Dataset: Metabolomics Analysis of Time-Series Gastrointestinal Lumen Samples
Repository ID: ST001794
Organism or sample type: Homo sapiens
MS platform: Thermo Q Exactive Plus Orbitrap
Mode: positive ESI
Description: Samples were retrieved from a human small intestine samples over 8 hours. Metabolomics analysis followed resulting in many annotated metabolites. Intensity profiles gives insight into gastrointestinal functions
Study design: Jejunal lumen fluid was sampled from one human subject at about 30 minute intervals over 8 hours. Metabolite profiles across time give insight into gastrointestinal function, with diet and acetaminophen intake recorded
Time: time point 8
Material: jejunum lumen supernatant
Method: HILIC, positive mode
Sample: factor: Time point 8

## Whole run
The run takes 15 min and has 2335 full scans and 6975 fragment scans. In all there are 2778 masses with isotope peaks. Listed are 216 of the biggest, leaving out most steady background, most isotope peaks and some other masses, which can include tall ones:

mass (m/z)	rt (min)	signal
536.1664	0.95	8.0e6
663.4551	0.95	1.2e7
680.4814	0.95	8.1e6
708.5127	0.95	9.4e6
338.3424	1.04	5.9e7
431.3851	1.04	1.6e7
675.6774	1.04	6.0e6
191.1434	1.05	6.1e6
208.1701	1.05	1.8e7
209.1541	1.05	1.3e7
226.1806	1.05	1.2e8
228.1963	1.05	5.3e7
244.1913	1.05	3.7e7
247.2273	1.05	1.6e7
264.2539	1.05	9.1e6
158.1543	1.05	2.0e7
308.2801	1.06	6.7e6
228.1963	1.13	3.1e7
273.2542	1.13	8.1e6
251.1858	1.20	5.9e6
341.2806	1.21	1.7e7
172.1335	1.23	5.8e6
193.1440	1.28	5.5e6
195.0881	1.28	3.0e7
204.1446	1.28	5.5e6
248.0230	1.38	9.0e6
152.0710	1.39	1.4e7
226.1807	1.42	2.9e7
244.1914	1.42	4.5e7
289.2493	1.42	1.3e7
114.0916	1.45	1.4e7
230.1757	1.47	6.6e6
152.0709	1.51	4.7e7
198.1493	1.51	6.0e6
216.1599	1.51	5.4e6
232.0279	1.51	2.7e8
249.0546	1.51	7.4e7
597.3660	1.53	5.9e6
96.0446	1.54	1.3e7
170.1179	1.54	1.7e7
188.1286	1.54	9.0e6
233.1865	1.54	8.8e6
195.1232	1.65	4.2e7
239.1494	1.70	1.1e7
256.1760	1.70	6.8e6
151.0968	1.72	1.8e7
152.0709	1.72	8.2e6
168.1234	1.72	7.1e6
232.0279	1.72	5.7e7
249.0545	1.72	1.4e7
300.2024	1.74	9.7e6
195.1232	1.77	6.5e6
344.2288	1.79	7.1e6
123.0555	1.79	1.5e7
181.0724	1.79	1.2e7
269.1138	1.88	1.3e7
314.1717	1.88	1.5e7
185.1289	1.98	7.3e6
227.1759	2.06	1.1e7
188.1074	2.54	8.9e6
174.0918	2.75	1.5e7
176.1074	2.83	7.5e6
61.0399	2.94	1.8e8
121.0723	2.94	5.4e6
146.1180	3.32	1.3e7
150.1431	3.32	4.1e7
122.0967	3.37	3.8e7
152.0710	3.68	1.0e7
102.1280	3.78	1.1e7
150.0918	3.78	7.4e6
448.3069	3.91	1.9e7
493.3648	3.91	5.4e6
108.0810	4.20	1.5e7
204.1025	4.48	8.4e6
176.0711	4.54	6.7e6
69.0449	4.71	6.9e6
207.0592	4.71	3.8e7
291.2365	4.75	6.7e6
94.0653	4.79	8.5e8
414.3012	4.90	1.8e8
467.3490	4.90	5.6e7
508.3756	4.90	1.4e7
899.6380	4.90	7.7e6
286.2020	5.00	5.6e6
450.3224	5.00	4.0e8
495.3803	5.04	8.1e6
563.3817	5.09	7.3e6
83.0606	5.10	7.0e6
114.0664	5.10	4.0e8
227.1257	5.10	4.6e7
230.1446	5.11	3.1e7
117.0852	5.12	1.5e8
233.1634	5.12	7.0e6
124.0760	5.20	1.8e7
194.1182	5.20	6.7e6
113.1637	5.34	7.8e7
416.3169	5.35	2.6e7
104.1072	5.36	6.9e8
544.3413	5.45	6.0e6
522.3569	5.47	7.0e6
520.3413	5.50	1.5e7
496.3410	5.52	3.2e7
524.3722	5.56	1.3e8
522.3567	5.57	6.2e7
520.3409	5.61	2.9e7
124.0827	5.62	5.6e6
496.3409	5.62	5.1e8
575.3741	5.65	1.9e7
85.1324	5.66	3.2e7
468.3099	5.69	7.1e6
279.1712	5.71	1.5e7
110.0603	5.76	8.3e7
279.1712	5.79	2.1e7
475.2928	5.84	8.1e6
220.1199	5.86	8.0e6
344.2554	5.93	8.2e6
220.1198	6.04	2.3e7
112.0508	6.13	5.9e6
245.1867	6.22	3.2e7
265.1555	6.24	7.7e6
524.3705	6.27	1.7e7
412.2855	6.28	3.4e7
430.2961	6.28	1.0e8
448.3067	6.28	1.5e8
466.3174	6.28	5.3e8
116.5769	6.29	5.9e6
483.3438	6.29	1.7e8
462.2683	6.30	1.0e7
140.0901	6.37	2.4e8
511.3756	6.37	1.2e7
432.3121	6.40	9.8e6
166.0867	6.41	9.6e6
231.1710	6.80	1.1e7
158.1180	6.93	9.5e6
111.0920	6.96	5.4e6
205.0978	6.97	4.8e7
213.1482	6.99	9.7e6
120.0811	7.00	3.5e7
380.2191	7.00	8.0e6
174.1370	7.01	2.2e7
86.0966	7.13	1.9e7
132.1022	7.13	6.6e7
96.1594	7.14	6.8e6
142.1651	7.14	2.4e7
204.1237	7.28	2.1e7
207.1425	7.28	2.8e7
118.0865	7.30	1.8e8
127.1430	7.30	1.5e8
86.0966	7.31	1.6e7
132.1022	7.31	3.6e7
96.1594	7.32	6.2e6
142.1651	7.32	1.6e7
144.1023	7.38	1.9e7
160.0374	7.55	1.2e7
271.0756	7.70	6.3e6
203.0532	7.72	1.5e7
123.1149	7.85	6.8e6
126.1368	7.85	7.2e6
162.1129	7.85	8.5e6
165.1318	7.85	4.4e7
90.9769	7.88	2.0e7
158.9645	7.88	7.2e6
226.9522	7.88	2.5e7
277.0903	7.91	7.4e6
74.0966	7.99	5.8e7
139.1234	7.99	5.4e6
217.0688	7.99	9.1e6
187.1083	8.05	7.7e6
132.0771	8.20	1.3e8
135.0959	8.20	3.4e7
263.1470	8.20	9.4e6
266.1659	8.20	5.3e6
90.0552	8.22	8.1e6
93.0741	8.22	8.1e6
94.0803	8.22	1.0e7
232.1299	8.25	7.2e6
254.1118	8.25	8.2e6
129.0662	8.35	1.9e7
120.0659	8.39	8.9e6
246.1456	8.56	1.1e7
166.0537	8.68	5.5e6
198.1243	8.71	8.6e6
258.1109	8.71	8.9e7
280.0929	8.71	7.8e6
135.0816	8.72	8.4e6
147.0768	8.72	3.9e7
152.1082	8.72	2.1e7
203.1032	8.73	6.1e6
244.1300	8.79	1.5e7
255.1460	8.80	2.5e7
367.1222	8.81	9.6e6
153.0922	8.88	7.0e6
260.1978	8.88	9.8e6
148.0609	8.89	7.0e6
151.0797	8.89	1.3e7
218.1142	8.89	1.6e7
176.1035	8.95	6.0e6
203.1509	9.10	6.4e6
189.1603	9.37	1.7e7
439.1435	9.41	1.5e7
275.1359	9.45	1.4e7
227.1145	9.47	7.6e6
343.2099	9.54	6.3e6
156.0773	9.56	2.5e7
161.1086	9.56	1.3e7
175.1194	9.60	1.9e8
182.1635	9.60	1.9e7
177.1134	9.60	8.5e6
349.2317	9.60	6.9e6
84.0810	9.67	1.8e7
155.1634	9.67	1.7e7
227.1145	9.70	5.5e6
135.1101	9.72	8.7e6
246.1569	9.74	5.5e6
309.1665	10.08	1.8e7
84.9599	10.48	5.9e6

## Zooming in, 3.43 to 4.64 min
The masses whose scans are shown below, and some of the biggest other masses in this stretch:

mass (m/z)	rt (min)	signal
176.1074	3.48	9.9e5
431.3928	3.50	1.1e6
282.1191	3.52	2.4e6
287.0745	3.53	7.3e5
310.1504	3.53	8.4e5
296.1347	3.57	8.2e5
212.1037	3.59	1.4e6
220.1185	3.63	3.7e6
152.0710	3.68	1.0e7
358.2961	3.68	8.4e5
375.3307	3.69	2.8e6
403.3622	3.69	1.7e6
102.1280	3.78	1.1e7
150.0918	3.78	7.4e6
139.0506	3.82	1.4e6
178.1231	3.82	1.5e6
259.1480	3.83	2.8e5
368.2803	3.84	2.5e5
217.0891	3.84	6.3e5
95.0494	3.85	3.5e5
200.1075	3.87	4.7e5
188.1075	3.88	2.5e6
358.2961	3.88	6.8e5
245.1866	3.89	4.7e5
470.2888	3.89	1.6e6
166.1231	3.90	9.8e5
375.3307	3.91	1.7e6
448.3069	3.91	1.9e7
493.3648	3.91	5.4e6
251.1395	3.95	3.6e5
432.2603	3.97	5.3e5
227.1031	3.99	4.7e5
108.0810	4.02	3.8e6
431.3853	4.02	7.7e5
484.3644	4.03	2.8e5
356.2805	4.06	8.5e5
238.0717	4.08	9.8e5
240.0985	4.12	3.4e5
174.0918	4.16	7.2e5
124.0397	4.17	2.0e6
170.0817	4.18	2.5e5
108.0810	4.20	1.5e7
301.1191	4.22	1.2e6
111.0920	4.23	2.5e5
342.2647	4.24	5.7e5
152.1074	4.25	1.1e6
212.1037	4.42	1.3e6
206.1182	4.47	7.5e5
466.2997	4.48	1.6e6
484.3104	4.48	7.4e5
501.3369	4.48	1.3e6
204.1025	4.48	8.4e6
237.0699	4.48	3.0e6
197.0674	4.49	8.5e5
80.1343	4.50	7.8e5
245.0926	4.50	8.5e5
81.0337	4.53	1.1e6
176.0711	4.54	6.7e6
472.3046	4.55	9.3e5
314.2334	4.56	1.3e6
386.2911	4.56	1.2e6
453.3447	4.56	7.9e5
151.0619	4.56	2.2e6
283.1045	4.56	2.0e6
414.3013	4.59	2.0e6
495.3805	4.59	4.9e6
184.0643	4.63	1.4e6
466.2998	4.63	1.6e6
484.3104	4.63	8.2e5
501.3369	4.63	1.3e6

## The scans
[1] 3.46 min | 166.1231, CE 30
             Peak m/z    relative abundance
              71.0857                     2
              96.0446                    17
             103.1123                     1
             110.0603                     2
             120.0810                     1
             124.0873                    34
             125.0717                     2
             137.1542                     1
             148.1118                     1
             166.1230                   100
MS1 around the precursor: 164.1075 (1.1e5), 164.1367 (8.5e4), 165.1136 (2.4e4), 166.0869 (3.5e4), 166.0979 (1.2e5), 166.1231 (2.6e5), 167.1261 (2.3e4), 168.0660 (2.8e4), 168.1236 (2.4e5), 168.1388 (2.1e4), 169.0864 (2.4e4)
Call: Ion formula C10H16NO+; adduct and structure open.

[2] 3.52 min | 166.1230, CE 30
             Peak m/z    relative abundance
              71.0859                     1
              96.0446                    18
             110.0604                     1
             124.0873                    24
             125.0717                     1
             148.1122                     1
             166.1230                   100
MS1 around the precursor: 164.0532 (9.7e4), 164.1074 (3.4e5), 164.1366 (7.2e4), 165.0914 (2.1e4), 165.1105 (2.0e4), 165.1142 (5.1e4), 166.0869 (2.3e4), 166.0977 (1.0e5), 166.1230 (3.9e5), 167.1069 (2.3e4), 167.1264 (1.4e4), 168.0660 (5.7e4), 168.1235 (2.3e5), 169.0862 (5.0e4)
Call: Ion formula C10H16NO+; adduct and structure open.

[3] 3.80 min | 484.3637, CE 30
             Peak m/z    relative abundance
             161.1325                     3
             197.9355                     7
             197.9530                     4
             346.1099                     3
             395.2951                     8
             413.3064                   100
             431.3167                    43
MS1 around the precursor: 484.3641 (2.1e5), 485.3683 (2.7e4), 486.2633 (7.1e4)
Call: Likely formula C27H46O6 ([M+NH4]+, ion C27H50NO6+). Likely class: Steroids and steroid derivatives.
Candidates for C27H46O6 [M+NH4]+, with the chance of each:
- CC(CCC(O)C(C)C(=O)O)C1CCC2C3C(O)CC4CC(O)CCC4(C)C3CC(O)C12C: 0.24
- CC(CCCC(CO)C(=O)O)C1CCC2C3C(O)CC4CC(O)CCC4(C)C3CC(O)C12C: 0.13
- CC(CC(O)CC(C)C1CCC2C3C(O)CC4CC(O)CCC4(C)C3CC(O)C12C)C(=O)O: 0.04
- CC(CCCC(C)C1CCC2C3C(O)CC4CC(O)C(O)CC4(C)C3CC(O)C12C)C(=O)O: 0.03
- other: 0.56
Peaks:
- 395.2951 = C27H39O2+
- 413.3064 = C27H41O3+
- 431.3167 = C27H43O4+ (loss of 2 H2O + NH3)

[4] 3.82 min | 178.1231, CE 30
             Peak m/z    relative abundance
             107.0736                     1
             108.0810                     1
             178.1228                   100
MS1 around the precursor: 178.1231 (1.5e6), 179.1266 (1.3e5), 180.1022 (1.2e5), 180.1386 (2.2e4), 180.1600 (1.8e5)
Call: Ion formula C11H16NO+; adduct and structure open.
Peaks:
- 107.0736 = C7H9N+•
- 108.0810 = C7H10N+ (loss of C4H6O)
- 178.1228 = C11H16NO+ (precursor)

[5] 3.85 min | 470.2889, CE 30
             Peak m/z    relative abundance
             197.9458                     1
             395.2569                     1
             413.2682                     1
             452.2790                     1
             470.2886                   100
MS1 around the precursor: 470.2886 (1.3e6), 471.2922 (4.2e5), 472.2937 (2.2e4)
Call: Likely formula C26H41NO5 ([M+Na]+, ion C26H41NNaO5+).
Candidates for C26H41NO5 [M+Na]+, with the chance of each:
- CC(CCC(=O)NCC(=O)O)C1CCC2C3CCC4CC(=O)CCC4(C)C3CC(O)C12C (in silico): 0.14
- other: 0.86
Peaks:
- 395.2569 = C24H36NaO3+ (loss of C2H5NO2)
- 413.2682 = C24H38NaO4+ (loss of C2H3NO)
- 452.2790 = C26H39NNaO4+ (loss of H2O)
- 470.2886 = C26H41NNaO5+ (precursor)

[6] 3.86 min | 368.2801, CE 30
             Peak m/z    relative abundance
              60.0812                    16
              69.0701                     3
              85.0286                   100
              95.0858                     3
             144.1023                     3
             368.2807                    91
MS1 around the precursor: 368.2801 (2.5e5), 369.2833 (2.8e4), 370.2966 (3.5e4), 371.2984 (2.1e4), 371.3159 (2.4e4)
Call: Ion formula C21H38NO4+; adduct and structure open. Likely class: Fatty Acyls.
Peaks:
- 60.0812 = C3H10N+
- 85.0286 = C4H5O2+
- 368.2807 = C21H38NO4+ (precursor)

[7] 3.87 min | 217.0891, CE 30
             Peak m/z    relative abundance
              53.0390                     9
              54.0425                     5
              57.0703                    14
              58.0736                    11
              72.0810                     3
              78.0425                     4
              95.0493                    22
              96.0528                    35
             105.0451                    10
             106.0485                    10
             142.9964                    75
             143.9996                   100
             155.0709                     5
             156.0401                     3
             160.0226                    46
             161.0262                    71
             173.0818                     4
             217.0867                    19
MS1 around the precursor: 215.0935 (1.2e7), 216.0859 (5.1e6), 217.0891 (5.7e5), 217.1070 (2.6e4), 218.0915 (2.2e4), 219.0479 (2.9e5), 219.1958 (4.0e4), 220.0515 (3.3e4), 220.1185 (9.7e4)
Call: Reads as magnesium adduct ion (MgC4H16N3O4Na+).

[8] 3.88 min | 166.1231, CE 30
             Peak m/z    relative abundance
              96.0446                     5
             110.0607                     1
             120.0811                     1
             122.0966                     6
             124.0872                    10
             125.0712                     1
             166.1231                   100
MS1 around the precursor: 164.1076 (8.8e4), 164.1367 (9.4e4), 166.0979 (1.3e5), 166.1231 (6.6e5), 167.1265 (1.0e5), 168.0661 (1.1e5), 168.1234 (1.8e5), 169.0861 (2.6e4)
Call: Ion formula probably C10H16NO+.
Peaks:
- 96.0446 = C5H6NO+ (loss of C5H10)
- 110.0607 = C6H8NO+ (loss of C4H8)
- 120.0811 = C8H10N+ (loss of C2H6O)
- 122.0966 = C8H12N+ (loss of C2H4O)
- 166.1231 = C10H16NO+ (precursor)

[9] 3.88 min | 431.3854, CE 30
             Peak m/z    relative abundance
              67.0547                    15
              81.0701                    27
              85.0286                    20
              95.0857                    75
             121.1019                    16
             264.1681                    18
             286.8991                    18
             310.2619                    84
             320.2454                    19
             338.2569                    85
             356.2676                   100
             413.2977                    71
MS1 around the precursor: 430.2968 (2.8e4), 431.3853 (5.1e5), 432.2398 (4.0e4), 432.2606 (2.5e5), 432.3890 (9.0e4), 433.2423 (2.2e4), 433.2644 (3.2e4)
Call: By mass alone: 121.1019 C9H13+, 95.0857 C7H11+, 85.0286 C4H5O2+, 81.0701 C6H9+, 67.0547 C5H7+. Formula: undetermined. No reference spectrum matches.

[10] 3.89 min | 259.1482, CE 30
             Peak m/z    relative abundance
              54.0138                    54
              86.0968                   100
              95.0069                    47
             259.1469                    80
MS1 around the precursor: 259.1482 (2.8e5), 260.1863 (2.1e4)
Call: Ion formula C12H23N2O2S+; adduct and structure open. Another ion of the same compound would help confirm this.

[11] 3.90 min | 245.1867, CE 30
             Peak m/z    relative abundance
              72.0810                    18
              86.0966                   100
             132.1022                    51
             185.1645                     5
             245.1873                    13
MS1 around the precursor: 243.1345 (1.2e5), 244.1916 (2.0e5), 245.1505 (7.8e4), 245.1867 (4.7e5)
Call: Likely formula C12H24N2O3 ([M+H]+, ion C12H25N2O3+).
Candidates for C12H24N2O3 [M+H]+, with the chance of each:
- Isoleucylisoleucine, CCC(C)C(N)C(=O)NC(C(=O)O)C(C)CC: 0.06
- Leucylleucine, CC(C)CC(N)C(=O)NC(CC(C)C)C(=O)O: 0.05
- H-Leu-Ile-OH, CCC(C)C(NC(=O)C(N)CC(C)C)C(=O)O: 0.05
- H-Ile-Leu-OH, CCC(C)C(N)C(=O)NC(CC(C)C)C(=O)O: 0.04
- other: 0.80
Peaks:
- 72.0810 = C4H10N+
- 86.0966 = C5H12N+
- 132.1022 = C6H14NO2+
- 185.1645 = C10H21N2O+ (loss of C2H4O2)
- 245.1873 = C12H25N2O3+ (precursor)

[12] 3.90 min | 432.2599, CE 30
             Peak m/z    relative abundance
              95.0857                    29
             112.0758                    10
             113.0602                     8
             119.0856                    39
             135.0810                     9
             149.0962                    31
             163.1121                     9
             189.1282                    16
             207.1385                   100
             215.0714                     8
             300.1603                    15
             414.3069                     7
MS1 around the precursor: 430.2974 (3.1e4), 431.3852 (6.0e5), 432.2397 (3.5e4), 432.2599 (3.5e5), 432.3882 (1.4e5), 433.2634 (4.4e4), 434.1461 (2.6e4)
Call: Likely formula C21H34O8 ([M+NH4]+, ion C21H38NO8+). This scan alone may not settle the call.
Peaks:
- 95.0857 = C7H11+
- 113.0602 = C6H9O2+
- 119.0856 = C9H11+
- 135.0810 = C9H11O+
- 149.0962 = C10H13O+
- 163.1121 = C11H15O+
- 189.1282 = C13H17O+
- 207.1385 = C13H19O2+
- 215.0714 = C13H11O3+
- 300.1603 = C18H22NO3+

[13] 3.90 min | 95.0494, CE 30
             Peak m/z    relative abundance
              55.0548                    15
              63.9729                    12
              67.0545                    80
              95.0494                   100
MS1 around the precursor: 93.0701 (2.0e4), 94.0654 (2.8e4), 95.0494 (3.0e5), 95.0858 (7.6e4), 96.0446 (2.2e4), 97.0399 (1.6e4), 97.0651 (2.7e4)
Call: Ion formula C6H7O+; adduct and structure open.
Peaks:
- 67.0545 = C5H7+ (loss of CO)
- 95.0494 = C6H7O+ (precursor)

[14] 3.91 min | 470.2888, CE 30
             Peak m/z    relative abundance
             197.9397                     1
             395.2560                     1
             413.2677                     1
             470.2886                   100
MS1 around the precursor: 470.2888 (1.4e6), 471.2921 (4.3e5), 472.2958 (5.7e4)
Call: Ion formula probably C26H41NNaO5+. This scan alone may not settle the call.
Candidates for C26H41NO5 [M+Na]+, with the chance of each:
- CC(CCC(=O)NCC(=O)O)C1CCC2C3C(O)CC4CC(=O)CCC4(C)C3CCC12C (in silico): 0.08
- 7-oxo-glycolithocholate, CC(CCC(=O)NCC(=O)O)C1CCC2C3C(=O)CC4CC(O)CCC4(C)C3CCC12C: 0.05
- CC(CCC(=O)NCC(=O)O)C1CCC2C3CCC4CC(O)CCC4(C)C3CC(=O)C12C (in silico): 0.03
- other: 0.84
Peaks:
- 395.2560 = C24H36NaO3+ (loss of C2H5NO2)
- 413.2677 = C24H38NaO4+ (loss of C2H3NO)
- 470.2886 = C26H41NNaO5+ (precursor)

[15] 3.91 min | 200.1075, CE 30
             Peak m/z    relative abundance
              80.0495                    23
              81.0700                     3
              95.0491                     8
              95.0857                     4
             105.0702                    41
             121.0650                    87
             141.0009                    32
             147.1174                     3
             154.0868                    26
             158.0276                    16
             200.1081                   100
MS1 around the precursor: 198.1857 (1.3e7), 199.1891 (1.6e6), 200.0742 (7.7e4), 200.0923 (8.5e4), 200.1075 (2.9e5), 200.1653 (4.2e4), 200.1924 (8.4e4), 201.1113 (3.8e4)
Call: Likely formula C13H14NO ([M]+, ion C13H14NO+). The spectrum may be mixed.
Candidates, with the chance of each:
- 4-(2-pyridin-1-ium-1-ylethyl)phenolate, [O-]c1ccc(CC[n+]2ccccc2)cc1 as [M]+: 0.17
- 1-phenyl-2-pyridin-1-ium-1-ylethanol, OC(C[n+]1ccccc1)c1ccccc1 as [M]+: 0.03
- other: 0.80
Peaks:
- 80.0495 = C5H6N+
- 95.0491 = C6H7O+
- 95.0857 = C7H11+
- 105.0702 = C8H9+ (loss of C5H5NO)
- 121.0650 = C8H9O+ (loss of C5H5N)
- 200.1081 = C13H14NO+ (precursor)

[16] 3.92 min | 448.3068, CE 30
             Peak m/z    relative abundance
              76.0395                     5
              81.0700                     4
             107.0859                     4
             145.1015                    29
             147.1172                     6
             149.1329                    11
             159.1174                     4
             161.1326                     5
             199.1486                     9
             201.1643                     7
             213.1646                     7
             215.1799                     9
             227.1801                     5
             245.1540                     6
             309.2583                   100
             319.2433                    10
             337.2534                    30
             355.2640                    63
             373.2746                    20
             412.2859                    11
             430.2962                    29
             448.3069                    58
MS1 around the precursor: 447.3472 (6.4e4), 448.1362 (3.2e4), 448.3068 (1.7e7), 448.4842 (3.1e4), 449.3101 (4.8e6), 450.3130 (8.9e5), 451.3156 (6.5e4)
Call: Appears at about the same time as scan 5, and together they fit one molecule, C26H41NO5, as [M+Na]+ there and [M+H]+ here. That would make the ion C26H42NO5+.
Peaks:
- 76.0395 = C2H6NO2+
- 107.0859 = C8H11+
- 145.1015 = C11H13+
- 147.1172 = C11H15+
- 149.1329 = C11H17+
- 159.1174 = C12H15+
- 161.1326 = C12H17+
- 199.1486 = C15H19+
- 201.1643 = C15H21+
- 213.1646 = C16H21+
- 215.1799 = C16H23+
- 227.1801 = C17H23+
- 245.1540 = C16H21O2+
- 309.2583 = C23H33+
- 319.2433 = C24H31+
- 337.2534 = C24H33O+
- 355.2640 = C24H35O2+ (loss of C2H7NO3)
- 373.2746 = C24H37O3+ (loss of C2H5NO2)
- 412.2859 = C26H38NO3+ (loss of 2 H2O)
- 430.2962 = C26H40NO4+ (loss of H2O)
- 448.3069 = C26H42NO5+ (precursor)

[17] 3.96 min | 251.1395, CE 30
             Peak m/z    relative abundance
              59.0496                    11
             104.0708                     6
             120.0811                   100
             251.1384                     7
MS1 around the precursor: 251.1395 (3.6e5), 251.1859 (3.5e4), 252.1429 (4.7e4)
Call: Ion formula C13H19N2O3+; adduct and structure open.
Candidates for C13H18N2O3 [M+H]+, with the chance of each:
- COC(=O)C(C)NC(=O)C(N)Cc1ccccc1: 0.19
- other: 0.81
Peaks:
- 59.0496 = C3H7O+
- 104.0708 = C4H10NO2+
- 120.0811 = C8H10N+
- 251.1384 = C13H19N2O3+ (precursor)

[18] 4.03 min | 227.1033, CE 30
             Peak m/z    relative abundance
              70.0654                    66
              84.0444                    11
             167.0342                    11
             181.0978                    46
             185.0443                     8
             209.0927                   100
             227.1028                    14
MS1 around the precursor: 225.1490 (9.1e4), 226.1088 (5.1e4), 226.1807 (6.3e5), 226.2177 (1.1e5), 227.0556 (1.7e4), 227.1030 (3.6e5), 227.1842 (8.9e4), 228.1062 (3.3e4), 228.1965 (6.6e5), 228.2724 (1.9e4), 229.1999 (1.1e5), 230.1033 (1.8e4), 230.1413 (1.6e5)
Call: Likely formula C10H14N2O4 ([M+H]+, ion C10H15N2O4+).
Candidates for C10H14N2O4 [M+H]+, with the chance of each:
- Cyclo(Pro-Glu), O=C(O)CCC1NC(=O)C2CCCN2C1=O: 0.57
- PyroGlu-Pro, O=C1CCC(C(=O)N2CCCC2C(=O)O)N1: 0.04
- O=C(O)C1CCC(=O)N1C(=O)C1CCCN1: 0.03
- other: 0.36
Peaks:
- 70.0654 = C4H8N+
- 84.0444 = C4H6NO+
- 167.0342 = C8H7O4+ (loss of C2H8N2)
- 181.0978 = C9H13N2O2+ (loss of CH2O2)
- 209.0927 = C10H13N2O3+ (loss of H2O)
- 227.1028 = C10H15N2O4+ (precursor)

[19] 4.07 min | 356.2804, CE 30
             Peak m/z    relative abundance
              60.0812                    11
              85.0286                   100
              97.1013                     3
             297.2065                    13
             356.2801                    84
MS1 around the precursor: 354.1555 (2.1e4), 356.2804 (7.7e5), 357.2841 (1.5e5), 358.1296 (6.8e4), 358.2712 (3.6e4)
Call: Level 3: CAR 13:1 | C20H37NO4 | [M+H]+.
Peaks:
- 60.0812 = C3H10N+
- 85.0286 = C4H5O2+
- 297.2065 = C17H29O4+ (loss of C3H9N)
- 356.2801 = C20H38NO4+ (precursor)

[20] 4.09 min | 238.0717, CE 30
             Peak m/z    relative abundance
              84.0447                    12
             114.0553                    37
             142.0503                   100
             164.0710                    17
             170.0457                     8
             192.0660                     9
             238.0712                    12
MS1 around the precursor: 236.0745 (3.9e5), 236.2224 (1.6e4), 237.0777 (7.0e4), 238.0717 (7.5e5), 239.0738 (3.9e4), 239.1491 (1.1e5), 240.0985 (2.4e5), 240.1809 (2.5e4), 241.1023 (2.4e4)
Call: Ion formula C11H12NO5+; adduct and structure open.
Peaks:
- 84.0447 = C4H6NO+
- 114.0553 = C5H8NO2+
- 142.0503 = C6H8NO3+ (loss of C5H4O2)
- 164.0710 = C9H10NO2+ (loss of C2H2O3)
- 170.0457 = C7H8NO4+ (loss of C4H4O)
- 192.0660 = C10H10NO3+ (loss of CH2O2)
- 238.0712 = C11H12NO5+ (precursor)

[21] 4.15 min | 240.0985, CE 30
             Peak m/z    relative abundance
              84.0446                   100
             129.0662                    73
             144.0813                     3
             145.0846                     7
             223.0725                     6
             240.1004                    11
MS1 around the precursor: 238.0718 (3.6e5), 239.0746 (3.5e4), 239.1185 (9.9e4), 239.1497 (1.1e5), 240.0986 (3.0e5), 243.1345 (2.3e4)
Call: Ion formula C10H14N3O4+; adduct and structure open. Likely class: Carboxylic acids and derivatives.
Peaks:
- 84.0446 = C4H6NO+
- 129.0662 = C5H9N2O2+
- 223.0725 = C10H11N2O4+ (loss of NH3)
- 240.1004 = C10H14N3O4+ (precursor)

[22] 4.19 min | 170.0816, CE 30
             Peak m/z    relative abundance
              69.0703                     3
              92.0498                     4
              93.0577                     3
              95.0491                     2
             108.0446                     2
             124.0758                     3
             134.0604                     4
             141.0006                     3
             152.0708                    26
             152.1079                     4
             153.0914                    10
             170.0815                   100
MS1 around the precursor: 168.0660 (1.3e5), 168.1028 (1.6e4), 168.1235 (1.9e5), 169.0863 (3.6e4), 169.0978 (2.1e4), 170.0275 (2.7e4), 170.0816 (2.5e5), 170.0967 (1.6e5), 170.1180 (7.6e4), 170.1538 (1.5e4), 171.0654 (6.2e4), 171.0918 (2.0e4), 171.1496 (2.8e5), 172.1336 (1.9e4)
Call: [M+H]+ of C8H11NO3, probably pyridoxine, Cc1ncc(CO)c(CO)c1O. The spectrum may be mixed.
Candidates for C8H11NO3 [M+H]+, with the chance of each:
- pyridoxine, Cc1ncc(CO)c(CO)c1O: 0.75
- 1-pyridin-3-ylpropane-1,2,3-triol, OCC(O)C(O)c1cccnc1: 0.11
- 1-(2-hydroxyethyl)-2H-pyridine-5-carboxylic acid, O=C(O)C1=CN(CCO)CC=C1: 0.03
- other: 0.11
Peaks:
- 69.0703 = C5H9+
- 92.0498 = C6H6N+ (loss of C2H6O3)
- 95.0491 = C6H7O+ (loss of C2H5NO2)
- 108.0446 = C6H6NO+ (loss of C2H6O2)
- 124.0758 = C7H10NO+ (loss of CH2O2)
- 134.0604 = C8H8NO+ (loss of 2 H2O)
- 152.0708 = C8H10NO2+ (loss of H2O)
- 170.0815 = C8H12NO3+ (precursor)

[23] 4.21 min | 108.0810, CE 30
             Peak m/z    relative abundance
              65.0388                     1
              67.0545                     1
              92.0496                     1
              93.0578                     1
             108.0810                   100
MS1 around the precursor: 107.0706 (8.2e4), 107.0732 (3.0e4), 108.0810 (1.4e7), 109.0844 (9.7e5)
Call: Ion formula C7H10N+; adduct and structure open. Likely class: Pyridines and derivatives.
Peaks:
- 65.0388 = C5H5+ (loss of C2H5N)
- 67.0545 = C5H7+ (loss of C2H3N)
- 92.0496 = C6H6N+ (loss of CH4)
- 93.0578 = C6H7N+•
- 108.0810 = C7H10N+ (precursor)

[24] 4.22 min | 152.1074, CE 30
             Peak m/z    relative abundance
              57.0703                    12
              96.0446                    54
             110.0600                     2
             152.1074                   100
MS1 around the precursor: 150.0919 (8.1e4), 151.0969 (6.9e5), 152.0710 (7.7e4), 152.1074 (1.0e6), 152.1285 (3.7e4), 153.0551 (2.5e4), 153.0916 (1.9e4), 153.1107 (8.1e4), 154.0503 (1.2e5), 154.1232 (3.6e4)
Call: Ion formula C9H14NO+; adduct and structure open.
Peaks:
- 57.0703 = C4H9+ (loss of C5H5NO)
- 96.0446 = C5H6NO+ (loss of C4H8)
- 152.1074 = C9H14NO+ (precursor)

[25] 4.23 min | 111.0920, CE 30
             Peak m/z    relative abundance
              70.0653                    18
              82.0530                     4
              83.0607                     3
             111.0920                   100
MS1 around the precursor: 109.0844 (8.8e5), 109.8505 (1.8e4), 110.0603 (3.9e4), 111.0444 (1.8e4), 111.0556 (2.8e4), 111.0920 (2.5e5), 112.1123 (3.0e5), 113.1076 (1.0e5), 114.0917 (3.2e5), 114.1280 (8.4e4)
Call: Ion formula C6H11N2+; adduct and structure open.
Peaks:
- 70.0653 = C4H8N+ (loss of C2H3N)
- 83.0607 = C4H7N2+ (loss of C2H4)
- 111.0920 = C6H11N2+ (precursor)

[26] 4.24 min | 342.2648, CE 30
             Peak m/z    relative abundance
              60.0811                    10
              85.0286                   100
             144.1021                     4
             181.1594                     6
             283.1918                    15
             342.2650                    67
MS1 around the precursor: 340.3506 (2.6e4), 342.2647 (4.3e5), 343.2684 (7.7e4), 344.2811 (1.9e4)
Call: Level 3: CAR 12:1 | C19H35NO4 | [M+H]+.
Peaks:
- 60.0811 = C3H10N+
- 85.0286 = C4H5O2+
- 181.1594 = C12H21O+
- 283.1918 = C16H27O4+ (loss of C3H9N)
- 342.2650 = C19H36NO4+ (precursor)

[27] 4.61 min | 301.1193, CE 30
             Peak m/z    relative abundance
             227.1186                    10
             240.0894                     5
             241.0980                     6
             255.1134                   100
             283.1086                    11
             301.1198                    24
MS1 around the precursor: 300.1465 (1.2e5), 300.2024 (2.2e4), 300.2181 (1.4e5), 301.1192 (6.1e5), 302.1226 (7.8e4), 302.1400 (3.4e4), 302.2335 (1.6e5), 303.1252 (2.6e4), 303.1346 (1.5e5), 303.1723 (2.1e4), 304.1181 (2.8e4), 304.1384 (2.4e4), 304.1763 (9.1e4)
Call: Likely formula C16H16N2O4 ([M+H]+, ion C16H17N2O4+).
Candidates for C16H16N2O4 [M+H]+, with the chance of each:
- C=CC1=C(C)C(=CC2=C(C)C(=CCC(=O)O)C(=O)N2)NC1=O (in silico): 0.05
- C=CC1=C(C)C(=O)NC1=CC1=C(C)C(=CCC(=O)O)C(=O)N1 (in silico): 0.05
- other: 0.90
Peaks:
- 227.1186 = C14H15N2O+ (loss of C2H2O3)
- 241.0980 = C14H13N2O2+ (loss of C2H4O2)
- 255.1134 = C15H15N2O2+ (loss of CH2O2)
- 283.1086 = C16H15N2O3+ (loss of H2O)
- 301.1198 = C16H17N2O4+ (precursor)

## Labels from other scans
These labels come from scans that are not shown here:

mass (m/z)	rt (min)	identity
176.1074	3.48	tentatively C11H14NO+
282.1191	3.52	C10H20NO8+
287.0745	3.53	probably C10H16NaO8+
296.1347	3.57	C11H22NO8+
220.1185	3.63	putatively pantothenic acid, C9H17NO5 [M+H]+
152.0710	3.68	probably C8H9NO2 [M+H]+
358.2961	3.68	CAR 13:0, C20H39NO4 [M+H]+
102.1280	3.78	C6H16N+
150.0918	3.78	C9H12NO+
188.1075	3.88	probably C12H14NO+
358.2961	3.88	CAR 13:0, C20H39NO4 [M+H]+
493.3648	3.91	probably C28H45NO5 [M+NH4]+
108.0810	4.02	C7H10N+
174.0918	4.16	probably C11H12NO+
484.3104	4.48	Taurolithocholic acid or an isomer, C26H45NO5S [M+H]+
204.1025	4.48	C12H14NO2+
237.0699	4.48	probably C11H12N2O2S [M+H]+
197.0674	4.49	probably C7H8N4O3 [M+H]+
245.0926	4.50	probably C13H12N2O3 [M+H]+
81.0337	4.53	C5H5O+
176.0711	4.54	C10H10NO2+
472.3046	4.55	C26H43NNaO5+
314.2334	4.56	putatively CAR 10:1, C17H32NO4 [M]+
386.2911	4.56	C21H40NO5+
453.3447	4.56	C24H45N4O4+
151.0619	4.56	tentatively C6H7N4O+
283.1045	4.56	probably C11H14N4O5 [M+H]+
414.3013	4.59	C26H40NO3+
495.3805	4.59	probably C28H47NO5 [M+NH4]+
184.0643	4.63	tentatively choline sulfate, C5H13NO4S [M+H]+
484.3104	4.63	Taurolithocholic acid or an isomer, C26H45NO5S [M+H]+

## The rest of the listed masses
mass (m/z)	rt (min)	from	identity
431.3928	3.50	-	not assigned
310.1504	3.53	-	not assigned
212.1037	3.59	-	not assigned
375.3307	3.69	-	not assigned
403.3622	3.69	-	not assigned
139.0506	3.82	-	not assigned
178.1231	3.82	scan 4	C11H16NO+
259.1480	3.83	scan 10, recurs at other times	probably C12H23N2O2S+ (perhaps background, or a peak's tail)
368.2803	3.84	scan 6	C21H38NO4+
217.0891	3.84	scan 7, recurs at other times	probably a magnesium adduct ion (perhaps background, or a peak's tail)
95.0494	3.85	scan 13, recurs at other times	C6H7O+ (perhaps background, or a peak's tail)
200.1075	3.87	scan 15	probably C13H14NO [M]+ (the spectrum may be mixed)
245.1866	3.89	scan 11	probably C12H24N2O3 [M+H]+
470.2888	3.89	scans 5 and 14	probably C26H41NO5 [M+Na]+
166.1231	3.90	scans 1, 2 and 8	probably C10H16NO+
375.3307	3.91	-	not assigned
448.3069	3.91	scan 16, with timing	probably [M+H]+ of the molecule that gives 470.2888 (C26H41NO5)
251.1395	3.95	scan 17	C13H19N2O3+
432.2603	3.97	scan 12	probably C21H34O8 [M+NH4]+
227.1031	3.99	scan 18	probably C10H14N2O4 [M+H]+
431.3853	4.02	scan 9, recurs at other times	not assigned (perhaps background, or a peak's tail)
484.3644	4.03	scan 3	probably C27H46O6 [M+NH4]+
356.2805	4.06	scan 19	CAR 13:1, C20H37NO4 [M+H]+
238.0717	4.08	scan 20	C11H12NO5+
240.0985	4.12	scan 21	C10H14N3O4+
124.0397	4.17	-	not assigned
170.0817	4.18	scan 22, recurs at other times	likely pyridoxine, C8H11NO3 [M+H]+ (the spectrum may be mixed) (perhaps background, or a peak's tail)
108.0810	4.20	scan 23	C7H10N+
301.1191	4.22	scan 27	probably C16H16N2O4 [M+H]+
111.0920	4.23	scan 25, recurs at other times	C6H11N2+ (perhaps background, or a peak's tail)
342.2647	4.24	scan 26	CAR 12:1, C19H35NO4 [M+H]+
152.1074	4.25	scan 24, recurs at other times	C9H14NO+ (perhaps background, or a peak's tail)
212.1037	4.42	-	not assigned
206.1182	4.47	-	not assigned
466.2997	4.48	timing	probably [M+H-H2O]+ of the molecule that gives 484.3104 (Taurolithocholic acid or an isomer)
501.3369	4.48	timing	probably [M+NH4]+ of the molecule that gives 484.3104 (Taurolithocholic acid or an isomer)
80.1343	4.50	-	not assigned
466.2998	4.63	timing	probably [M+H-H2O]+ of the molecule that gives 484.3104 (Taurolithocholic acid or an isomer)
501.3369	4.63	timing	probably [M+NH4]+ of the molecule that gives 484.3104 (Taurolithocholic acid or an isomer)

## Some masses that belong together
- At 3.89 min, 2 masses probably come from one molecule, C26H41NO5: 470.2888 [M+Na]+ and 448.3069 [M+H]+.
- At 4.48 min, 3 masses probably come from one molecule, Taurolithocholic acid or an isomer (C26H45NO5S): 484.3104 [M+H]+, 501.3369 [M+NH4]+ and 466.2997 [M+H-H2O]+.
- At 4.63 min, 3 masses probably come from one molecule, Taurolithocholic acid or an isomer (C26H45NO5S): 484.3104 [M+H]+, 501.3369 [M+NH4]+ and 466.2998 [M+H-H2O]+.